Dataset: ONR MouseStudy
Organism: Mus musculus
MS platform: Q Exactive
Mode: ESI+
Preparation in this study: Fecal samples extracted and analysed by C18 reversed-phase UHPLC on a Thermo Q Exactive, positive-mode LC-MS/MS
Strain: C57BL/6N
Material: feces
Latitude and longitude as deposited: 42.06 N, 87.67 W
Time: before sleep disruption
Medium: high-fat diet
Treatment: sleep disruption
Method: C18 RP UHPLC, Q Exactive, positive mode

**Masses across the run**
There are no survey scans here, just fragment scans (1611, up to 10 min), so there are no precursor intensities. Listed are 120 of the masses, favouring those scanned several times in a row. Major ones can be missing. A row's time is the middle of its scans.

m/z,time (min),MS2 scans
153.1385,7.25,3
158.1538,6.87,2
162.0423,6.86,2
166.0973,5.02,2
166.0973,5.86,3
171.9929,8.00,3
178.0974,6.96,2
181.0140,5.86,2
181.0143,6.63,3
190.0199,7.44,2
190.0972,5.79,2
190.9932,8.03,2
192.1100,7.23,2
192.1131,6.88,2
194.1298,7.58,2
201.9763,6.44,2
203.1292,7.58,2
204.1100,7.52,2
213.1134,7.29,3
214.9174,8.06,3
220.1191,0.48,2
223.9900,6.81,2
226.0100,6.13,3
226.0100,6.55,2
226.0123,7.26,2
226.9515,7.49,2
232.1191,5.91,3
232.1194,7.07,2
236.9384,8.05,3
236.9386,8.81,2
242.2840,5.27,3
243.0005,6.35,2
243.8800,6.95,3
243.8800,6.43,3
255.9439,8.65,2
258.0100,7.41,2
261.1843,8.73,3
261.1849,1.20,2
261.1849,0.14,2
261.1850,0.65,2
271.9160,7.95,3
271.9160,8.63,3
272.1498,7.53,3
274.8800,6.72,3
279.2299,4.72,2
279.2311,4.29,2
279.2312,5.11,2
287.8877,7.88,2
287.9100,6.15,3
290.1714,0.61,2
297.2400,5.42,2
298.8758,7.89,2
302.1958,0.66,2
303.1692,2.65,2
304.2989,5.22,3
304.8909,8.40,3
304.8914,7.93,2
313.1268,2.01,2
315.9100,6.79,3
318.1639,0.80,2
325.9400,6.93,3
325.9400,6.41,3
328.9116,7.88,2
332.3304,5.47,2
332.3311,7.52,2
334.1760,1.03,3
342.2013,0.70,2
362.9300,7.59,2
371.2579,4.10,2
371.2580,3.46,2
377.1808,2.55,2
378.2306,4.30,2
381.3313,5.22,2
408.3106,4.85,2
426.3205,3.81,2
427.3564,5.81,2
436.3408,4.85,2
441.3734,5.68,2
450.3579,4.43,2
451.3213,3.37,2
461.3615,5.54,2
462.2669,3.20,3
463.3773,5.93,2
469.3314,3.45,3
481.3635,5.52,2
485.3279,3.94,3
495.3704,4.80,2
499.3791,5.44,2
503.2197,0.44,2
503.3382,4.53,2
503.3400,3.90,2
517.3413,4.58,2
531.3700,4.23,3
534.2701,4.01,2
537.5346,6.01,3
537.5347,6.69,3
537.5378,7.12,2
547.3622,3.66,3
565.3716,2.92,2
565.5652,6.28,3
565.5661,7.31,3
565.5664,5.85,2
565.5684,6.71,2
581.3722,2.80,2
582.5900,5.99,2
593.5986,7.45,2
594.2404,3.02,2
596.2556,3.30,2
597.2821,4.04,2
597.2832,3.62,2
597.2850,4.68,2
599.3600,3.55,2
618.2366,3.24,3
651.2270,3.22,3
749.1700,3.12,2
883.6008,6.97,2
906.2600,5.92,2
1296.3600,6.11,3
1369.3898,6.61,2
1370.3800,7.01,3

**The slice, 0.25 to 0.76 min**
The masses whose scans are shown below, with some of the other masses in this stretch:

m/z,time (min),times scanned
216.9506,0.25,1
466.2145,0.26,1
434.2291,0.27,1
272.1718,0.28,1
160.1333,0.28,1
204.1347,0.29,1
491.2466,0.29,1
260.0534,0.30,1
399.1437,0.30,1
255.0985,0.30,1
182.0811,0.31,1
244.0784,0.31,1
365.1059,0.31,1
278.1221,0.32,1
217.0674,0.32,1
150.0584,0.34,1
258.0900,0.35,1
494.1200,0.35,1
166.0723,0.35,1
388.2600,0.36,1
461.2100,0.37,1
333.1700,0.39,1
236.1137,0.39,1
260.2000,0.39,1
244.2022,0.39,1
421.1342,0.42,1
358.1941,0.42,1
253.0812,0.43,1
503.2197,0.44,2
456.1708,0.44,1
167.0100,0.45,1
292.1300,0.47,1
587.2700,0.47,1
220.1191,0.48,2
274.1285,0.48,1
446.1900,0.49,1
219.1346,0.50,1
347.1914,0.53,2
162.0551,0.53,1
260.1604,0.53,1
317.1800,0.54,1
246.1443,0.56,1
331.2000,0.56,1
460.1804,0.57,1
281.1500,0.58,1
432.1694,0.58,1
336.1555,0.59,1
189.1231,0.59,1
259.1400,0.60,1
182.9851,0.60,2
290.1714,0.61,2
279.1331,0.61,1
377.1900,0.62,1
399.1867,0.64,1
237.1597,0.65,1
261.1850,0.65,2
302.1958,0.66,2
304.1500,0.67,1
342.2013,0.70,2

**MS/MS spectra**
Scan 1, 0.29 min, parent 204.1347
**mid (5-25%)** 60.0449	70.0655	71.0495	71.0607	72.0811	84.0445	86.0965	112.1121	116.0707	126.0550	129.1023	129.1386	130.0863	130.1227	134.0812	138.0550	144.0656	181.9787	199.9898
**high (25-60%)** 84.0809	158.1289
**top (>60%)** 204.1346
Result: Tentative composition C8H18N3O3+. A better scan would help confirm this.

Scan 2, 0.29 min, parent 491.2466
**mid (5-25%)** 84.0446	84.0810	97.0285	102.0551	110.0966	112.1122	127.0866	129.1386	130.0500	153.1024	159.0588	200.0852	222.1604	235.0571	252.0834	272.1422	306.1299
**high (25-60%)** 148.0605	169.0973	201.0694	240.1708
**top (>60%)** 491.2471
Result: Small ions: 130.0500 C5H8NO3+, 129.1386 C7H17N2+, 112.1122 C7H14N+, 110.0966 C7H12N+, 84.0810 C5H10N+.

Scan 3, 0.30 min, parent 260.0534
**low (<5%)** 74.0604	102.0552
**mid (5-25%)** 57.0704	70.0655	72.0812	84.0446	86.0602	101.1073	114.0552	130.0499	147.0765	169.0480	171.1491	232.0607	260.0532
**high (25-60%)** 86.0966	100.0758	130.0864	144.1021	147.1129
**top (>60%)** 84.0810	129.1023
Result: Tentative composition C8H15KNO6+. This ion alone may not settle the call.

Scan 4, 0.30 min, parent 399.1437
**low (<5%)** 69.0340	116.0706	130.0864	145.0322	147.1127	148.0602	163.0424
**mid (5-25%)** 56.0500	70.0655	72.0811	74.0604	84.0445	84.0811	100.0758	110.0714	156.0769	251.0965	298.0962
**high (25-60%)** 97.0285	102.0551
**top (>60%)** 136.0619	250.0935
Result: Level 3: C15H22N6O5S | [M+H]+ | S-adenosyl-L-methionine or isomer | C[S+](CCC(N)C(=O)[O-])CC1OC(n2cnc3c(N)ncnc32)C(O)C1O. (Nucleosides, nucleotides, and analogues / 5-deoxyribonucleosides)

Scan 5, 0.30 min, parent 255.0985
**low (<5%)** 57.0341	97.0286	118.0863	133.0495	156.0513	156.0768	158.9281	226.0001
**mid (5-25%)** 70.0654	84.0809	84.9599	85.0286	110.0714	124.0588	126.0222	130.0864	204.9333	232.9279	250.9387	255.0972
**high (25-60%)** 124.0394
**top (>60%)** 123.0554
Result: Tentative composition C11H15N2O5+.

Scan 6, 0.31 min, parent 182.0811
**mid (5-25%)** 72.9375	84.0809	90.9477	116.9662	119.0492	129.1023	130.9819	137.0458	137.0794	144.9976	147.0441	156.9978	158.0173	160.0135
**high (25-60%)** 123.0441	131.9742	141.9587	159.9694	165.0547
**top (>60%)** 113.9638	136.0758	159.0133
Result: Ion formula C9H12NO3+; adduct and structure open. Much of the strong signal is not assigned to this ion.

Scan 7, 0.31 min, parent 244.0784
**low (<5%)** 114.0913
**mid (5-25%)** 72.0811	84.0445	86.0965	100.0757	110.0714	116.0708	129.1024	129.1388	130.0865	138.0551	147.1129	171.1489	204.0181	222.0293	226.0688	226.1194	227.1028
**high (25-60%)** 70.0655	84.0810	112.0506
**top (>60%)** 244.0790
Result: Likely formula C8H15NO6 ([M+Na]+, ion C8H15NNaO6+). Class: Organooxygen compounds.
Possible structures for C8H15NO6 [M+Na]+ (probability):
- 25% N-acetylglucosamine, CC(=O)NC1C(O)OC(CO)C(O)C1O
- 14% CN(C=O)C1C(O)OC(CO)C(O)C1O
- 9% N-Acetyl-D-Mannosamine, CC(=O)NC(C=O)C(O)C(O)C(O)CO
- 52% other

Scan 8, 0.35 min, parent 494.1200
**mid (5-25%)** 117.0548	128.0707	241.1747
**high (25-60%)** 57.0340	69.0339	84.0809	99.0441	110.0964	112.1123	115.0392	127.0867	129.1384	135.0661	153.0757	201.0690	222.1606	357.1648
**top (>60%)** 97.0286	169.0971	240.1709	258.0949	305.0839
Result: Small ions: 129.1384 C7H17N2+, 115.0392 C5H7O3+, 112.1123 C7H14N+, 84.0809 C5H10N+, 57.0340 C3H5O+.

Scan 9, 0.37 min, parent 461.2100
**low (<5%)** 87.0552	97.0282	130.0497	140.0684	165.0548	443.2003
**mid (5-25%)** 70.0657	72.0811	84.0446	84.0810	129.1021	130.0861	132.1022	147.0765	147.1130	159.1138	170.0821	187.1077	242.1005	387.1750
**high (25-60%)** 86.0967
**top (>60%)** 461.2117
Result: Tentative formulas, best first: C24H33N2O5S+ 0.30; C20H33N2O10+ 0.13. Precursor loses H2O to 443.2003. Small ions: 86.0967 C5H12N+, 84.0810 C5H10N+, 84.0446 C4H6NO+, 72.0811 C4H10N+, 70.0657 C4H8N+.

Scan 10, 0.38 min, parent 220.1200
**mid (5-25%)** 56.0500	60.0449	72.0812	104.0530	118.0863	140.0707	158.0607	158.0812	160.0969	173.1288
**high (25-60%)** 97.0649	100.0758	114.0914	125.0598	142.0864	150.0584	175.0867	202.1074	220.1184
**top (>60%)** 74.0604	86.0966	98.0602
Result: Likely formula C9H17NO5 ([M+H]+, ion C9H18NO5+).

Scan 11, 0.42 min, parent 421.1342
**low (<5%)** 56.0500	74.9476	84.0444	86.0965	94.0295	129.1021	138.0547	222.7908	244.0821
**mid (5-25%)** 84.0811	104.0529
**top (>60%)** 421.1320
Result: Small ions: 86.0965 C5H12N+, 84.0811 C5H10N+, 84.0444 C4H6NO+, 56.0500 C3H6N+.

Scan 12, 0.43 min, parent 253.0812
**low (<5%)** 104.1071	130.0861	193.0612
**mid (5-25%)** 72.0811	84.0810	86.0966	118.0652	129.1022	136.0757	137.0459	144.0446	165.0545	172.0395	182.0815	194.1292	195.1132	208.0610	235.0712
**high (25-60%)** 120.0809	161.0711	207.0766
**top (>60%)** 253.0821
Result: Likely formula C11H12N2O5 ([M+H]+, ion C11H13N2O5+). Class: Carboxylic acids and derivatives.
Possible structures for C11H12N2O5 [M+H]+ (probability):
- 11% NC(=O)C(=O)NC(Cc1ccc(O)cc1)C(=O)O (in silico)
- 89% other

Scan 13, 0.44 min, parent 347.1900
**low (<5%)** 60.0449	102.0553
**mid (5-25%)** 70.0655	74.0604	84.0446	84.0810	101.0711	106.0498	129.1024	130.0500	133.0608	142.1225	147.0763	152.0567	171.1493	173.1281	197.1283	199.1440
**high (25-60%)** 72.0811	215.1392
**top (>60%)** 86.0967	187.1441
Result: Likely formula C14H26N4O6 ([M+H]+, ion C14H27N4O6+).

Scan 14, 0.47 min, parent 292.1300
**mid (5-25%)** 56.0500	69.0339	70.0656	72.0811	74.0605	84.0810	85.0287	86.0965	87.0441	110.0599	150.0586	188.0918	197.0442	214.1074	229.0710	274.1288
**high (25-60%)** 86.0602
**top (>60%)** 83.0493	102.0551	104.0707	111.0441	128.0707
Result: Tentative formulas, best first: C12H23NO5P+ 0.30. Small ions: 104.0707 C4H10NO2+, 102.0551 C4H8NO2+, 86.0602 C4H8NO+, 74.0605 C3H8NO+, 56.0500 C3H6N+.

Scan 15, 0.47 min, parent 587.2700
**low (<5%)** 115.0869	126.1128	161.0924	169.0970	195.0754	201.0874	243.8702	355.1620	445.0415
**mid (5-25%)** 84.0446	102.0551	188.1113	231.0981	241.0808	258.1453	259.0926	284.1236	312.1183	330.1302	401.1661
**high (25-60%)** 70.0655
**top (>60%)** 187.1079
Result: Likely formula C24H38N6O11 ([M+H]+, ion C24H39N6O11+). Class: Polypeptides.
Possible structures for C24H38N6O11 [M+H]+ (probability):
- 20% CC(NC(=O)C1CCCN1C(=O)C(C)NC(=O)C(C)NC(=O)C(CCC(=O)O)NC(=O)C(N)CCC(=O)O)C(=O)O (in silico)
- 80% other

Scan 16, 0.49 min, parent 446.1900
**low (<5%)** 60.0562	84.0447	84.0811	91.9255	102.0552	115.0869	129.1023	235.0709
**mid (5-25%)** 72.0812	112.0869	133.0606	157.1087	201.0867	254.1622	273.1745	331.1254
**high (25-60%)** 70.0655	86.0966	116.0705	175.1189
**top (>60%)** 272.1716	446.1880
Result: Likely formula C17H27N5O9 ([M+H]+, ion C17H28N5O9+). Class: Carboxylic acids and derivatives.

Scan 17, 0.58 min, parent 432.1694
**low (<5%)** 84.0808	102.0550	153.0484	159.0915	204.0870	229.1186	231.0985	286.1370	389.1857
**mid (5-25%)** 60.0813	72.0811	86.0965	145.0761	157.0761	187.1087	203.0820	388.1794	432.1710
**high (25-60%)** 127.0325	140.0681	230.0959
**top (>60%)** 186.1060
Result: Precursor loses CO2 to 388.1794. Small ions: 86.0965 C5H12N+, 72.0811 C4H10N+, 60.0813 C3H10N+.

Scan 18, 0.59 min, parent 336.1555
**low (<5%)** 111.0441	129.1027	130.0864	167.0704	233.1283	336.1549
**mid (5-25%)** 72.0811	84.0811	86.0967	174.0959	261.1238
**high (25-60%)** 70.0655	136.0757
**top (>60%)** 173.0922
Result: Likely Tyr-Pro-Gly, NC(Cc1ccc(O)cc1)C(=O)N1CCCC1C(=O)NCC(=O)O or a close isomer (C16H21N3O5, [M+H]+). Class: Carboxylic acids and derivatives.

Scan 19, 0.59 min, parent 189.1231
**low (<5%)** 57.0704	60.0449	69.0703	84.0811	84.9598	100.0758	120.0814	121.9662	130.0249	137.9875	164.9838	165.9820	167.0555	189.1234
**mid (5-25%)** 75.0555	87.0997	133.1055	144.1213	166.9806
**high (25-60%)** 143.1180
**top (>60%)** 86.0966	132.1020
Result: Likely formula C8H16N2O3 ([M+H]+, ion C8H17N2O3+). Class: Carboxylic acids and derivatives.
Possible structures for C8H16N2O3 [M+H]+ (probability):
- 15% Gly-Ile, CCC(C)C(NC(=O)CN)C(=O)O
- 12% Gly-Leu, CC(C)CC(NC(=O)CN)C(=O)O
- 73% other

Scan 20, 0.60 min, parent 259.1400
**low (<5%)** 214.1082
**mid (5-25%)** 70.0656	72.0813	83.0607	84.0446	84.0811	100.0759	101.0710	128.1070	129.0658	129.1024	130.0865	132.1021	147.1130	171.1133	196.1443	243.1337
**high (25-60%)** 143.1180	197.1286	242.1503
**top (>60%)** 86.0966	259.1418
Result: Likely formula C13H20N2O2 ([M+Na]+, ion C13H20N2NaO2+). This ion alone may not settle the call.

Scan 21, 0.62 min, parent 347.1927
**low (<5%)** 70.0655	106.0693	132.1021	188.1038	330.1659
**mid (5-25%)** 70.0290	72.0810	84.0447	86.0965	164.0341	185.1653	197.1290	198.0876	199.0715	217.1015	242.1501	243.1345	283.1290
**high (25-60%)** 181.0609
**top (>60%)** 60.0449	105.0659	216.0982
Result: [M+H]+ of C14H26N4O6; a weak lead is Ser-Gln-Ile, CCC(C)C(NC(=O)C(CCC(N)=O)NC(=O)C(N)CO)C(=O)O or something close to it. Class: Carboxylic acids and derivatives.
Possible structures for C14H26N4O6 [M+H]+ (probability):
- 13% Ser-Gln-Ile, CCC(C)C(NC(=O)C(CCC(N)=O)NC(=O)C(N)CO)C(=O)O
- 10% Ser-Gln-Leu, CC(C)CC(NC(=O)C(CCC(N)=O)NC(=O)C(N)CO)C(=O)O
- 77% other

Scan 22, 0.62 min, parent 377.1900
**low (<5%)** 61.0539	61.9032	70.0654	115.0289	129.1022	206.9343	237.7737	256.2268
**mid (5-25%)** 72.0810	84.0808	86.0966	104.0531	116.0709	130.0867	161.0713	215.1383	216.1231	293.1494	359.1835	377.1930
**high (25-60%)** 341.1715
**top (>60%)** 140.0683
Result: Small ions: 116.0709 C5H10NO2+, 86.0966 C5H12N+, 84.0808 C5H10N+, 72.0810 C4H10N+.

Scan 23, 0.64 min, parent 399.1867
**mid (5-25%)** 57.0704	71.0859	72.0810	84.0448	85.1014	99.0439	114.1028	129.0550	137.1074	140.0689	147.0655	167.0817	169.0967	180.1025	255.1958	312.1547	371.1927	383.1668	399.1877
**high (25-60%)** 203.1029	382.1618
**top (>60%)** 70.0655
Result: Ion formula C17H27N4O7+; adduct and structure open.

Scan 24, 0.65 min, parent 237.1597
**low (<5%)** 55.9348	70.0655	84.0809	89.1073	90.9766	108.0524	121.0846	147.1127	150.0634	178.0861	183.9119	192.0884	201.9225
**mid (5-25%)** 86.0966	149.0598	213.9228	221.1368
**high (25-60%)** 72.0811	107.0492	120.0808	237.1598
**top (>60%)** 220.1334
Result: Appears at about the same time as scan 20, and the two masses fit one molecule, C13H20N2O2, as [M+Na]+ there and [M+H]+ here. [M+H]+ of C13H20N2O2; best candidate, uncertain: N-(4-aminobutyl)-3-(4-hydroxyphenyl)propanimidic acid, NCCCCNC(=O)CCc1ccc(O)cc1.
Possible structures for C13H20N2O2 [M+H]+ (probability):
- 63% N-(4-aminobutyl)-3-(4-hydroxyphenyl)propanimidic acid, NCCCCNC(=O)CCc1ccc(O)cc1
- 5% N-(4-aminobutyl)-3-(2-hydroxyphenyl)propanamide, NCCCCNC(=O)CCc1ccccc1O
- 32% other

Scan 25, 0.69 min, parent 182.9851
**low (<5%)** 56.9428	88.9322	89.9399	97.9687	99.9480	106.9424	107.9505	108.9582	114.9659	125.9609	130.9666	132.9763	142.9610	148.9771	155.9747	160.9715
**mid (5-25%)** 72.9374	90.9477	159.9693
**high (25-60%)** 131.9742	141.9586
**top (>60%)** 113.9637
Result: Reads as inorganic or metal-containing ion.

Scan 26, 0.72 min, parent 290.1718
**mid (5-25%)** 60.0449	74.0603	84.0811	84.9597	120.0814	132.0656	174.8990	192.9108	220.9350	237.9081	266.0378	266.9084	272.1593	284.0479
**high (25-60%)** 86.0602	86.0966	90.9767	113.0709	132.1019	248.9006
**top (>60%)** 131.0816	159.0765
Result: Likely formula C12H23N3O5 ([M+H]+, ion C12H24N3O5+).
Possible structures for C12H23N3O5 [M+H]+ (probability):
- 14% Gly-Thr-Leu, CC(C)CC(NC(=O)C(NC(=O)CN)C(C)O)C(=O)O
- 3% Gly-Thr-Ile, CCC(C)C(NC(=O)C(NC(=O)CN)C(C)O)C(=O)O
- 83% other

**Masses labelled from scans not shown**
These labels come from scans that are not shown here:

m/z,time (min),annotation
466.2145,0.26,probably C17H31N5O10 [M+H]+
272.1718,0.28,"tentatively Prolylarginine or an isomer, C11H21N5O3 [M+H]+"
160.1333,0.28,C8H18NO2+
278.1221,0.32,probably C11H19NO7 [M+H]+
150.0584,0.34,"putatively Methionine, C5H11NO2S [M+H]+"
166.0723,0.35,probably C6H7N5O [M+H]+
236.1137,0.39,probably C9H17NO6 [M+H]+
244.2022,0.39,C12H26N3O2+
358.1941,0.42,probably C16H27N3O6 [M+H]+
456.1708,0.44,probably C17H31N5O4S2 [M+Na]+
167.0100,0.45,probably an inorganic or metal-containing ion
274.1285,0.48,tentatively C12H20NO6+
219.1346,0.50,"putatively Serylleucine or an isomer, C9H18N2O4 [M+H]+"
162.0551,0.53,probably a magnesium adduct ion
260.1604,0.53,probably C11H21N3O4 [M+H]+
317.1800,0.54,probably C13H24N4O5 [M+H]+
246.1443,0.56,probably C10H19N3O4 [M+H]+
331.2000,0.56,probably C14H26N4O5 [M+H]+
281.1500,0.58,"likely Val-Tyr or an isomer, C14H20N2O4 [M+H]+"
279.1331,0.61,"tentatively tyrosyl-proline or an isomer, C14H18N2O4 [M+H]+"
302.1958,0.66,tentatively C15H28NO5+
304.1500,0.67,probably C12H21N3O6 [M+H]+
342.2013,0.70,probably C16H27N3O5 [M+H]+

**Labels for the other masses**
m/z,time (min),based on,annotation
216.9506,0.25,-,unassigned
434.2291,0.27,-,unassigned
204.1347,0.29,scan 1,tentatively C8H18N3O3+
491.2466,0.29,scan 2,unassigned
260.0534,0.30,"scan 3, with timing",probably [M+K]+ of the molecule that gives 244.0784 (C8H15NO6)
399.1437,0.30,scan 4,"tentatively S-adenosyl-L-methionine or an isomer, C15H22N6O5S [M+H]+"
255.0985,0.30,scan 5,tentatively C11H15N2O5+
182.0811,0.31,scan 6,probably C9H12NO3+ (the spectrum may be mixed)
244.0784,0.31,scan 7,probably C8H15NO6 [M+Na]+
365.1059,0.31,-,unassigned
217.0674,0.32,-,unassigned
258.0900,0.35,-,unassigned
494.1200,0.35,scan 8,unassigned
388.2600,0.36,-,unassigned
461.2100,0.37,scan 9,unassigned
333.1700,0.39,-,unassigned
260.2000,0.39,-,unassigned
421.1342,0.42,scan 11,unassigned
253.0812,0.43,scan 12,probably C11H12N2O5 [M+H]+
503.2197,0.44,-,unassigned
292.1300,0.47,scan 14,unassigned
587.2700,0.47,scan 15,probably C24H38N6O11 [M+H]+
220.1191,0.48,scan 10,probably C9H17NO5 [M+H]+
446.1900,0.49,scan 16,probably C17H27N5O9 [M+H]+
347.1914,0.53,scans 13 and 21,"tentatively Ser-Gln-Ile or an isomer, C14H26N4O6 [M+H]+"
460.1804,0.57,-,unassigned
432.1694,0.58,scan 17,unassigned
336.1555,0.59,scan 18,"likely Tyr-Pro-Gly or an isomer, C16H21N3O5 [M+H]+"
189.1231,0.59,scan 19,probably C8H16N2O3 [M+H]+
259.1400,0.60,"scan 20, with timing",probably [M+Na]+ of the molecule that gives 237.1597 (C13H20N2O2)
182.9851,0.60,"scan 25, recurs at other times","probably an inorganic or metal-containing ion (perhaps background, or a peak's tail)"
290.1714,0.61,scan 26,probably C12H23N3O5 [M+H]+
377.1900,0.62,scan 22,unassigned
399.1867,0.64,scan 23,C17H27N4O7+
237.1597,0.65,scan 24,"tentatively N-(4-aminobutyl)-3-(4-hydroxyphenyl)propanimidic acid, C13H20N2O2 [M+H]+"
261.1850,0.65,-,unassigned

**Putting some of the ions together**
- At 0.31 min, 2 masses probably come from one molecule, C8H15NO6: 244.0784 [M+Na]+ and 260.0534 [M+K]+.
- At 0.65 min, 2 masses probably come from one molecule, tentatively N-(4-aminobutyl)-3-(4-hydroxyphenyl)propanimidic acid (C13H20N2O2): 237.1597 [M+H]+ and 259.1400 [M+Na]+.